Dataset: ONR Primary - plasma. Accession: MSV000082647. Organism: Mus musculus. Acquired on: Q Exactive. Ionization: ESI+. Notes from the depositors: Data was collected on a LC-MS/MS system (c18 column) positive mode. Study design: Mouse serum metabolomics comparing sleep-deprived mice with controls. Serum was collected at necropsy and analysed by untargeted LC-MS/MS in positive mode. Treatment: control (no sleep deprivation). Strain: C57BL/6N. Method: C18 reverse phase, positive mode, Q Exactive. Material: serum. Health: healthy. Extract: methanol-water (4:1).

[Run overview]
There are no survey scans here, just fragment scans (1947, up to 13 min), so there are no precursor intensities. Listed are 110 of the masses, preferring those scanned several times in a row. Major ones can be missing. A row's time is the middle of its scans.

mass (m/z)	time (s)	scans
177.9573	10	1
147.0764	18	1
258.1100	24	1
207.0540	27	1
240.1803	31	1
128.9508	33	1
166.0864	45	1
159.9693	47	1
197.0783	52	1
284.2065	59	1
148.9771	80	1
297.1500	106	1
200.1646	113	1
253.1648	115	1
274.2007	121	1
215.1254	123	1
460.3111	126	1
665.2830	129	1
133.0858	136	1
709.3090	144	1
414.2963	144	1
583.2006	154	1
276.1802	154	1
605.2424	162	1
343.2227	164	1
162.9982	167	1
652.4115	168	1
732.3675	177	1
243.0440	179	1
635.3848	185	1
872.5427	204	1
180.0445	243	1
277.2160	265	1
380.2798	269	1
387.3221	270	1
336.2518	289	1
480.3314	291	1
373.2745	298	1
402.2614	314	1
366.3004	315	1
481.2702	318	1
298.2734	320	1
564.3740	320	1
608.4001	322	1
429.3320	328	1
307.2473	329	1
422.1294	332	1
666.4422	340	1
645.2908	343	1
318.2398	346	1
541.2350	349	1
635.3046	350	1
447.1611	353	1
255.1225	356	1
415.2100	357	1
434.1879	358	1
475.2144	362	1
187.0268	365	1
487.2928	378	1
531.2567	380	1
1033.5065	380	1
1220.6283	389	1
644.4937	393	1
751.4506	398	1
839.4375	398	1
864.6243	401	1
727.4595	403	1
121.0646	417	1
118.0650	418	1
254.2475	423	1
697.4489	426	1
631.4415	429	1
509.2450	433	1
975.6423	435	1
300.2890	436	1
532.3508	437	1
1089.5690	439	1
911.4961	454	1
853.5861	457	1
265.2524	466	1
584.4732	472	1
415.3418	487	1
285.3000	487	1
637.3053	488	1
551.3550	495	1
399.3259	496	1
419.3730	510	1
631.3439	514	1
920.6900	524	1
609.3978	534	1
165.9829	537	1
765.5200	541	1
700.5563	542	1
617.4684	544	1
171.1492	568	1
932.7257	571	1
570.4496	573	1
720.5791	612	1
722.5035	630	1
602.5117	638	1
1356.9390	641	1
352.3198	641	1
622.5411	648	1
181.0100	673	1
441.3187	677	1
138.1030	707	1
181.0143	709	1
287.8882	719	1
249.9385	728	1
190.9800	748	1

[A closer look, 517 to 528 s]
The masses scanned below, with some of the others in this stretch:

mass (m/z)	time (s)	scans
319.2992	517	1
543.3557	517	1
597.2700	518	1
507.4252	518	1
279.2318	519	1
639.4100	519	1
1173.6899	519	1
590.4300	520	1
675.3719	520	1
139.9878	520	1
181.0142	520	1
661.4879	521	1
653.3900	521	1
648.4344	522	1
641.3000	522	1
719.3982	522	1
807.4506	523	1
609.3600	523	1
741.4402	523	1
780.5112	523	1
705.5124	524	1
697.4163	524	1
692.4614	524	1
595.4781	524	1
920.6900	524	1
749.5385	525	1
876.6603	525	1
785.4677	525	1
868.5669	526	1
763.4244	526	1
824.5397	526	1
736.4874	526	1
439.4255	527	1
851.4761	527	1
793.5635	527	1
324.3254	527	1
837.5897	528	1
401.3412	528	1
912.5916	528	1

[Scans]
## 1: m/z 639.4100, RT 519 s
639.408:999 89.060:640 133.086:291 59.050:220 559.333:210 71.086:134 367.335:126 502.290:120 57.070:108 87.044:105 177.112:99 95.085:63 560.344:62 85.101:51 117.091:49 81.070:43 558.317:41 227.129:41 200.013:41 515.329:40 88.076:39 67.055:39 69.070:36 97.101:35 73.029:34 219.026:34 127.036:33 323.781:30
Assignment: Best ion formula, uncertain: C35H59O10+.
Fragment ions:
57.070 = C4H9+
59.050 = C3H7O+
67.055 = C5H7+
69.070 = C5H9+
71.086 = C5H11+
73.029 = C3H5O2+
81.070 = C6H9+
85.101 = C6H13+
87.044 = C4H7O2+
95.085 = C7H11+
97.101 = C7H13+
117.091 = C6H13O2+
227.129 = C12H19O4+
367.335 = C27H43+
639.408 = precursor

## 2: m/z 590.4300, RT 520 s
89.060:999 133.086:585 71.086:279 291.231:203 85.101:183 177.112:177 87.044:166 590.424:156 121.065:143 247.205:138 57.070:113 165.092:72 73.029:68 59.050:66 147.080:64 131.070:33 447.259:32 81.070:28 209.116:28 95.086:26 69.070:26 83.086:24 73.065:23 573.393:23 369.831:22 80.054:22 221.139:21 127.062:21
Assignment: Small ions: 121.065 C8H9O+, 89.060 C4H9O2+, 87.044 C4H7O2+, 85.101 C6H13+, 73.029 C3H5O2+, 71.086 C5H11+, 59.050 C3H7O+, 57.070 C4H9+.

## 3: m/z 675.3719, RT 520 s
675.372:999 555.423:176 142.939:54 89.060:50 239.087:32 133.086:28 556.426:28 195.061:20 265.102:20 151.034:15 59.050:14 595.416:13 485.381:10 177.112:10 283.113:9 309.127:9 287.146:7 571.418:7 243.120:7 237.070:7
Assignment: Small ions: 89.060 C4H9O2+, 59.050 C3H7O+.

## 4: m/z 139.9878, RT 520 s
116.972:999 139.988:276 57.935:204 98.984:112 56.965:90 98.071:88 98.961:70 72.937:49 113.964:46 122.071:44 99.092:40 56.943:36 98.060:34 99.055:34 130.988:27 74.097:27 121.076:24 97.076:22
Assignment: Reads as inorganic or metal-containing ion.

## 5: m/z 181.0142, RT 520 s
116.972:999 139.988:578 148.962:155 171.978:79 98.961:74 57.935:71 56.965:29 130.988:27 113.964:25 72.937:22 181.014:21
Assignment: Reads as inorganic or metal-containing ion.

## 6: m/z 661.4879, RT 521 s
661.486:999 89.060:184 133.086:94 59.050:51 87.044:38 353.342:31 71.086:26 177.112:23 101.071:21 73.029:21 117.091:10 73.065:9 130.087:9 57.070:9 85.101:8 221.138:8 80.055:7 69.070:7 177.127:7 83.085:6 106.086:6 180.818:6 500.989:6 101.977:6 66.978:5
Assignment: Small ions: 117.091 C6H13O2+, 101.071 C4H9N2O+, 89.060 C4H9O2+, 87.044 C4H7O2+, 73.029 C3H5O2+, 71.086 C5H11+, 59.050 C3H7O+.

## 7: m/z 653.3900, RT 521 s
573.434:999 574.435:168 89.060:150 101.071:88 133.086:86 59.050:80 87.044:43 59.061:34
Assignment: [M+Na]+ of C30H62O11S; a weak lead is CCCCCCCCCCCCCCCCOCCOCCOCCOCCOCCOCCOCCOS(=O)(=O)O or something close to it.
Fragment ions:
59.050 = C3H7O+
87.044 = C4H7O2+
89.060 = C4H9O2+
573.434 = C30H62NaO8+

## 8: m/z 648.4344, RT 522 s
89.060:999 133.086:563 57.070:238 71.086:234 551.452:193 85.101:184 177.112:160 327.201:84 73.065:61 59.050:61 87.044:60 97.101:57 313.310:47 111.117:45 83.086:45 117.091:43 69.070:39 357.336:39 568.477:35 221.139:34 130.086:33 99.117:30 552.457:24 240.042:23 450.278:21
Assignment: Appears at about the same time as scan 7, and together they fit one molecule, C30H62O11S, as [M+Na]+ there and [M+NH4]+ here. So this ion is probably C30H66NO11S+.
Ranked candidates for C30H62O11S [M+NH4]+:
CCCCCCCCCCCCCCCCOCCOCCOCCOCCOCCOCCOCCOS(=O)(=O)O 0.50
none of these 0.50
Fragment ions:
57.070 = C4H9+
59.050 = C3H7O+
71.086 = C5H11+
73.065 = C4H9O+
83.086 = C6H11+
85.101 = C6H13+
87.044 = C4H7O2+
89.060 = C4H9O2+
97.101 = C7H13+
111.117 = C8H15+
117.091 = C6H13O2+
177.112 = C8H17O4+
313.310 = C20H41O2+
327.201 = C14H31O8+
551.452 = C30H63O8+

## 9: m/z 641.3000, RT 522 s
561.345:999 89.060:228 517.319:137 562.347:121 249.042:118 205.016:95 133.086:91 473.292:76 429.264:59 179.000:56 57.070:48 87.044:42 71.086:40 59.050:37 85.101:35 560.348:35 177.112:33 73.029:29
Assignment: Losses from the precursor: SO3 to 561.345. Small ions: 89.060 C4H9O2+.

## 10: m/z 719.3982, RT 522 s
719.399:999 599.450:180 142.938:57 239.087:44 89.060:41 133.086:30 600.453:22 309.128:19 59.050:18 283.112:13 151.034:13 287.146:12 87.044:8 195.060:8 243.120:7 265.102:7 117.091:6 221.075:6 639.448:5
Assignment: Small ions: 89.060 C4H9O2+, 59.050 C3H7O+.

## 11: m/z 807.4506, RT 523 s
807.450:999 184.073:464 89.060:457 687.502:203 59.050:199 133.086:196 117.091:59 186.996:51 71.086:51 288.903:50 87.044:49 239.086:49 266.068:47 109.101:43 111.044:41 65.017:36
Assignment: Small ions: 117.091 C6H13O2+, 111.044 C6H7O2+, 109.101 C8H13+, 89.060 C4H9O2+, 87.044 C4H7O2+, 71.086 C5H11+, 59.050 C3H7O+.

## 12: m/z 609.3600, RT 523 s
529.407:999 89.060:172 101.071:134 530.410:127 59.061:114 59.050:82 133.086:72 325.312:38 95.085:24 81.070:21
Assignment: Small ions: 101.071 C4H9N2O+, 89.060 C4H9O2+, 59.061 C2H7N2+, 59.050 C3H7O+.

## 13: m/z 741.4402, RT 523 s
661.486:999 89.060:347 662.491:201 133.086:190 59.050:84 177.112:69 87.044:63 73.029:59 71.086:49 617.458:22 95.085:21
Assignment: Best ion formula, uncertain: C34H70NaO13S+. Another ion of the same compound would help confirm this.
Fragment ions:
59.050 = C3H7O+
71.086 = C5H11+
73.029 = C3H5O2+
87.044 = C4H7O2+
89.060 = C4H9O2+
177.112 = C8H17O4+
661.486 = C34H70NaO10+

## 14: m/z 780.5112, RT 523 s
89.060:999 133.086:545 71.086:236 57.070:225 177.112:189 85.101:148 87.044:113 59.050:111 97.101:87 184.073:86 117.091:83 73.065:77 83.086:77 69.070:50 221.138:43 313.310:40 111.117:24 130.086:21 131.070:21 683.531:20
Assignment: Best ion formula, uncertain: C36H78NO14S+.
Ranked candidates for C36H74O14S [M+NH4]+:
CCCCCCCCCCCCCCCCOCCOCCOCCOCCOCCOCCOCCOCCOCCOCCOS(=O)(=O)O 0.49
none of these 0.51
Fragment ions:
57.070 = C4H9+
59.050 = C3H7O+
69.070 = C5H9+
71.086 = C5H11+
73.065 = C4H9O+
83.086 = C6H11+
85.101 = C6H13+
87.044 = C4H7O2+
89.060 = C4H9O2+
97.101 = C7H13+
117.091 = C6H13O2+
177.112 = C8H17O4+
221.138 = C10H21O5+

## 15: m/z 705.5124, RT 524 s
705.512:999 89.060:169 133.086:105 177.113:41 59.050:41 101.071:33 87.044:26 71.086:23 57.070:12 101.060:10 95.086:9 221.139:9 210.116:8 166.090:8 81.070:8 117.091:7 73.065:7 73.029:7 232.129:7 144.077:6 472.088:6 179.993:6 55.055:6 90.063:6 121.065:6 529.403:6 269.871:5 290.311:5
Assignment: Best ion formula, uncertain: C36H74NaO11+. Another ion of the same compound would help confirm this.
Fragment ions:
57.070 = C4H9+
59.050 = C3H7O+
71.086 = C5H11+
73.029 = C3H5O2+
73.065 = C4H9O+
81.070 = C6H9+
87.044 = C4H7O2+
89.060 = C4H9O2+
95.086 = C7H11+
101.060 = C5H9O2+
117.091 = C6H13O2+
177.113 = C8H17O4+
221.139 = C10H21O5+
705.512 = precursor

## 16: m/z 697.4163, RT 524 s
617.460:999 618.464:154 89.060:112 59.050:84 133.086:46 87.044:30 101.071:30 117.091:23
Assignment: Losses from the precursor: SO3 to 617.460. Small ions: 89.060 C4H9O2+, 59.050 C3H7O+.

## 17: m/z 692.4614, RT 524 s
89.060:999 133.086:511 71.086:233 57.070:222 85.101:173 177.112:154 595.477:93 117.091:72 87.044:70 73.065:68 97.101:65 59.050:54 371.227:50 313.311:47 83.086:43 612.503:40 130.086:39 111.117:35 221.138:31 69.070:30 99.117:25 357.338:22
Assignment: Small ions: 117.091 C6H13O2+, 97.101 C7H13+, 89.060 C4H9O2+, 87.044 C4H7O2+, 85.101 C6H13+, 73.065 C4H9O+, 71.086 C5H11+, 59.050 C3H7O+, 57.070 C4H9+.

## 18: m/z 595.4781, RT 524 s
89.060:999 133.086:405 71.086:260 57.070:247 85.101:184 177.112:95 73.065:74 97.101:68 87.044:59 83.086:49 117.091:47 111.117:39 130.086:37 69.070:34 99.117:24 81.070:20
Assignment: Ion formula C32H67O9+; adduct and structure open. Likely class: Organooxygen compounds.
Fragment ions:
57.070 = C4H9+
71.086 = C5H11+
73.065 = C4H9O+
83.086 = C6H11+
85.101 = C6H13+
87.044 = C4H7O2+
97.101 = C7H13+
117.091 = C6H13O2+

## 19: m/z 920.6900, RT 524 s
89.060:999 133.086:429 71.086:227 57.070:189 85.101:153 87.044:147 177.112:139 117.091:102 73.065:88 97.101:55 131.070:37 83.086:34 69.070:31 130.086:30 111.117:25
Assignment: Likely CCCCCCCCCCCCCCCCOCCOCCOCCOCCOCCOCCOCCOCCOCCOCCOCCOCCOCCOCCOCCO or a close isomer (C46H94O16, [M+NH4]+).
Fragment ions:
57.070 = C4H9+
71.086 = C5H11+
73.065 = C4H9O+
85.101 = C6H13+
87.044 = C4H7O2+
89.060 = C4H9O2+
97.101 = C7H13+
117.091 = C6H13O2+
177.112 = C8H17O4+

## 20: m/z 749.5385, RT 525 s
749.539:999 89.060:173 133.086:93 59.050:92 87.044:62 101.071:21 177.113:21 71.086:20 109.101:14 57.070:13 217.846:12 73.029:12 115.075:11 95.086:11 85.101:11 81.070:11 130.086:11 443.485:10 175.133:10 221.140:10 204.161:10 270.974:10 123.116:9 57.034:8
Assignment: Small ions: 115.075 C6H11O2+, 109.101 C8H13+, 101.071 C4H9N2O+, 95.086 C7H11+, 89.060 C4H9O2+, 87.044 C4H7O2+, 85.101 C6H13+, 81.070 C6H9+, 73.029 C3H5O2+, 71.086 C5H11+, 59.050 C3H7O+, 57.070 C4H9+.

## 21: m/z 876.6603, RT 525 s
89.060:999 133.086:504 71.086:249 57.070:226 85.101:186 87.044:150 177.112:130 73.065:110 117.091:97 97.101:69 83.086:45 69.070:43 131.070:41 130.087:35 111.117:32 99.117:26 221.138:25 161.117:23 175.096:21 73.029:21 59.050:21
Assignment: [M+NH4]+ of C44H90O15; a weak lead is CCCCCCCCCCCCCCCCOCCOCCOCCOCCOCCOCCOCCOCCOCCOCCOCCOCCOCCOCCO or something close to it.
Fragment ions:
57.070 = C4H9+
69.070 = C5H9+
71.086 = C5H11+
73.065 = C4H9O+
83.086 = C6H11+
85.101 = C6H13+
87.044 = C4H7O2+
89.060 = C4H9O2+
97.101 = C7H13+
117.091 = C6H13O2+
131.070 = C6H11O3+
177.112 = C8H17O4+

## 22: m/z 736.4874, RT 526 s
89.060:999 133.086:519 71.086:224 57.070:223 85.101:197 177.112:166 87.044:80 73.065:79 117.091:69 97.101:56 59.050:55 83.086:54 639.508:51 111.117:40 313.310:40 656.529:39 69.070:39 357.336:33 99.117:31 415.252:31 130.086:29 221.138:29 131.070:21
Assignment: [M+NH4]+ of C34H70O13S; a weak lead is CCCCCCCCCCCCCCCCOCCOCCOCCOCCOCCOCCOCCOCCOCCOS(=O)(=O)O or something close to it.
Fragment ions:
57.070 = C4H9+
59.050 = C3H7O+
71.086 = C5H11+
73.065 = C4H9O+
83.086 = C6H11+
85.101 = C6H13+
87.044 = C4H7O2+
89.060 = C4H9O2+
97.101 = C7H13+
117.091 = C6H13O2+
177.112 = C8H17O4+

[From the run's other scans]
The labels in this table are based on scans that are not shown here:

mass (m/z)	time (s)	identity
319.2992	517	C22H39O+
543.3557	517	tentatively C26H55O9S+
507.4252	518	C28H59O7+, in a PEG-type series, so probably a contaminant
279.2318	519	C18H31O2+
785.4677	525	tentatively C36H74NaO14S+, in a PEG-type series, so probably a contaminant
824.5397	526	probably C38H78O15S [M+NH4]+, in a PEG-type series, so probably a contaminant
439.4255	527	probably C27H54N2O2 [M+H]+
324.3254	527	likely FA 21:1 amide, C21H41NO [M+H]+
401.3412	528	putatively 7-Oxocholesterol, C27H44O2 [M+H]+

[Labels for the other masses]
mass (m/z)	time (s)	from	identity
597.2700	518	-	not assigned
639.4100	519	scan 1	tentatively C35H59O10+
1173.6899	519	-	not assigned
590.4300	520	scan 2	not assigned
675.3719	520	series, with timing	probably [M+2Na-H]+ of the molecule that gives 653.3900 (C30H62O11S), usually a lab contaminant
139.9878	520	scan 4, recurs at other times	probably an inorganic or metal-containing ion (perhaps background, or a peak's tail)
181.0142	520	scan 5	probably an inorganic or metal-containing ion
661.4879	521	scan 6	not assigned
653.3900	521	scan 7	tentatively CCCCCCCCCCCCCCCCOCCOCCOCCOCCOCCOCCOCCOS(=O)(=O)O or an isomer, C30H62O11S [M+Na]+, usually a lab contaminant
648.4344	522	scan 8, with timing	probably [M+NH4]+ of the molecule that gives 653.3900 (C30H62O11S), usually a lab contaminant
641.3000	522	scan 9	not assigned
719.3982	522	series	likely an ethoxylated polymer, one of a series 44.026 Da apart in neutral mass
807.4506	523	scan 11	not assigned
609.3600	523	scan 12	not assigned
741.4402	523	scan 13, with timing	probably [M+Na]+ of the molecule that gives 736.4874 (C34H70O13S), usually a lab contaminant
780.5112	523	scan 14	tentatively C36H78NO14S+, in a PEG-type series, so probably a contaminant
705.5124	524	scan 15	tentatively C36H74NaO11+
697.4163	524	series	likely an ethoxylated polymer, one of a series 44.026 Da apart in neutral mass
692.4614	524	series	likely an ethoxylated polymer, one of a series 44.026 Da apart in neutral mass
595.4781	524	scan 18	C32H67O9+
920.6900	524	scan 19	likely CCCCCCCCCCCCCCCCOCCOCCOCCOCCOCCOCCOCCOCCOCCOCCOCCOCCOCCOCCOCCO or an isomer, C46H94O16 [M+NH4]+, usually a lab contaminant
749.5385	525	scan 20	not assigned
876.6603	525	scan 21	tentatively CCCCCCCCCCCCCCCCOCCOCCOCCOCCOCCOCCOCCOCCOCCOCCOCCOCCOCCOCCO or an isomer, C44H90O15 [M+NH4]+, usually a lab contaminant
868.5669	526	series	likely an ethoxylated polymer, one of a series 44.026 Da apart in neutral mass
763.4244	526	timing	probably [M+2Na-H]+ of the molecule that gives 736.4874 (C34H70O13S), usually a lab contaminant
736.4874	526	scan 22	tentatively CCCCCCCCCCCCCCCCOCCOCCOCCOCCOCCOCCOCCOCCOCCOS(=O)(=O)O or an isomer, C34H70O13S [M+NH4]+, usually a lab contaminant
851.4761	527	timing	probably [M+2Na-H]+ of the molecule that gives 824.5397 (C38H78O15S), in a PEG-type series, so probably a contaminant
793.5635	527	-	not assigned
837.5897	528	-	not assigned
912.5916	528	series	likely an ethoxylated polymer, one of a series 44.026 Da apart in neutral mass

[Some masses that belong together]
- At 521 s, 3 masses probably come from one molecule, tentatively CCCCCCCCCCCCCCCCOCCOCCOCCOCCOCCOCCOCCOS(=O)(=O)O or an isomer (C30H62O11S), usually a lab contaminant: 653.3900 [M+Na]+, 648.4344 [M+NH4]+ and 675.3719 [M+2Na-H]+.
- At 526 s, 2 masses probably come from one molecule, C38H78O15S, in a PEG-type series, so probably a contaminant: 824.5397 [M+NH4]+ and 851.4761 [M+2Na-H]+.
- At 526 s, 3 masses probably come from one molecule, tentatively CCCCCCCCCCCCCCCCOCCOCCOCCOCCOCCOCCOCCOCCOCCOS(=O)(=O)O or an isomer (C34H70O13S), usually a lab contaminant: 736.4874 [M+NH4]+, 741.4402 [M+Na]+ and 763.4244 [M+2Na-H]+.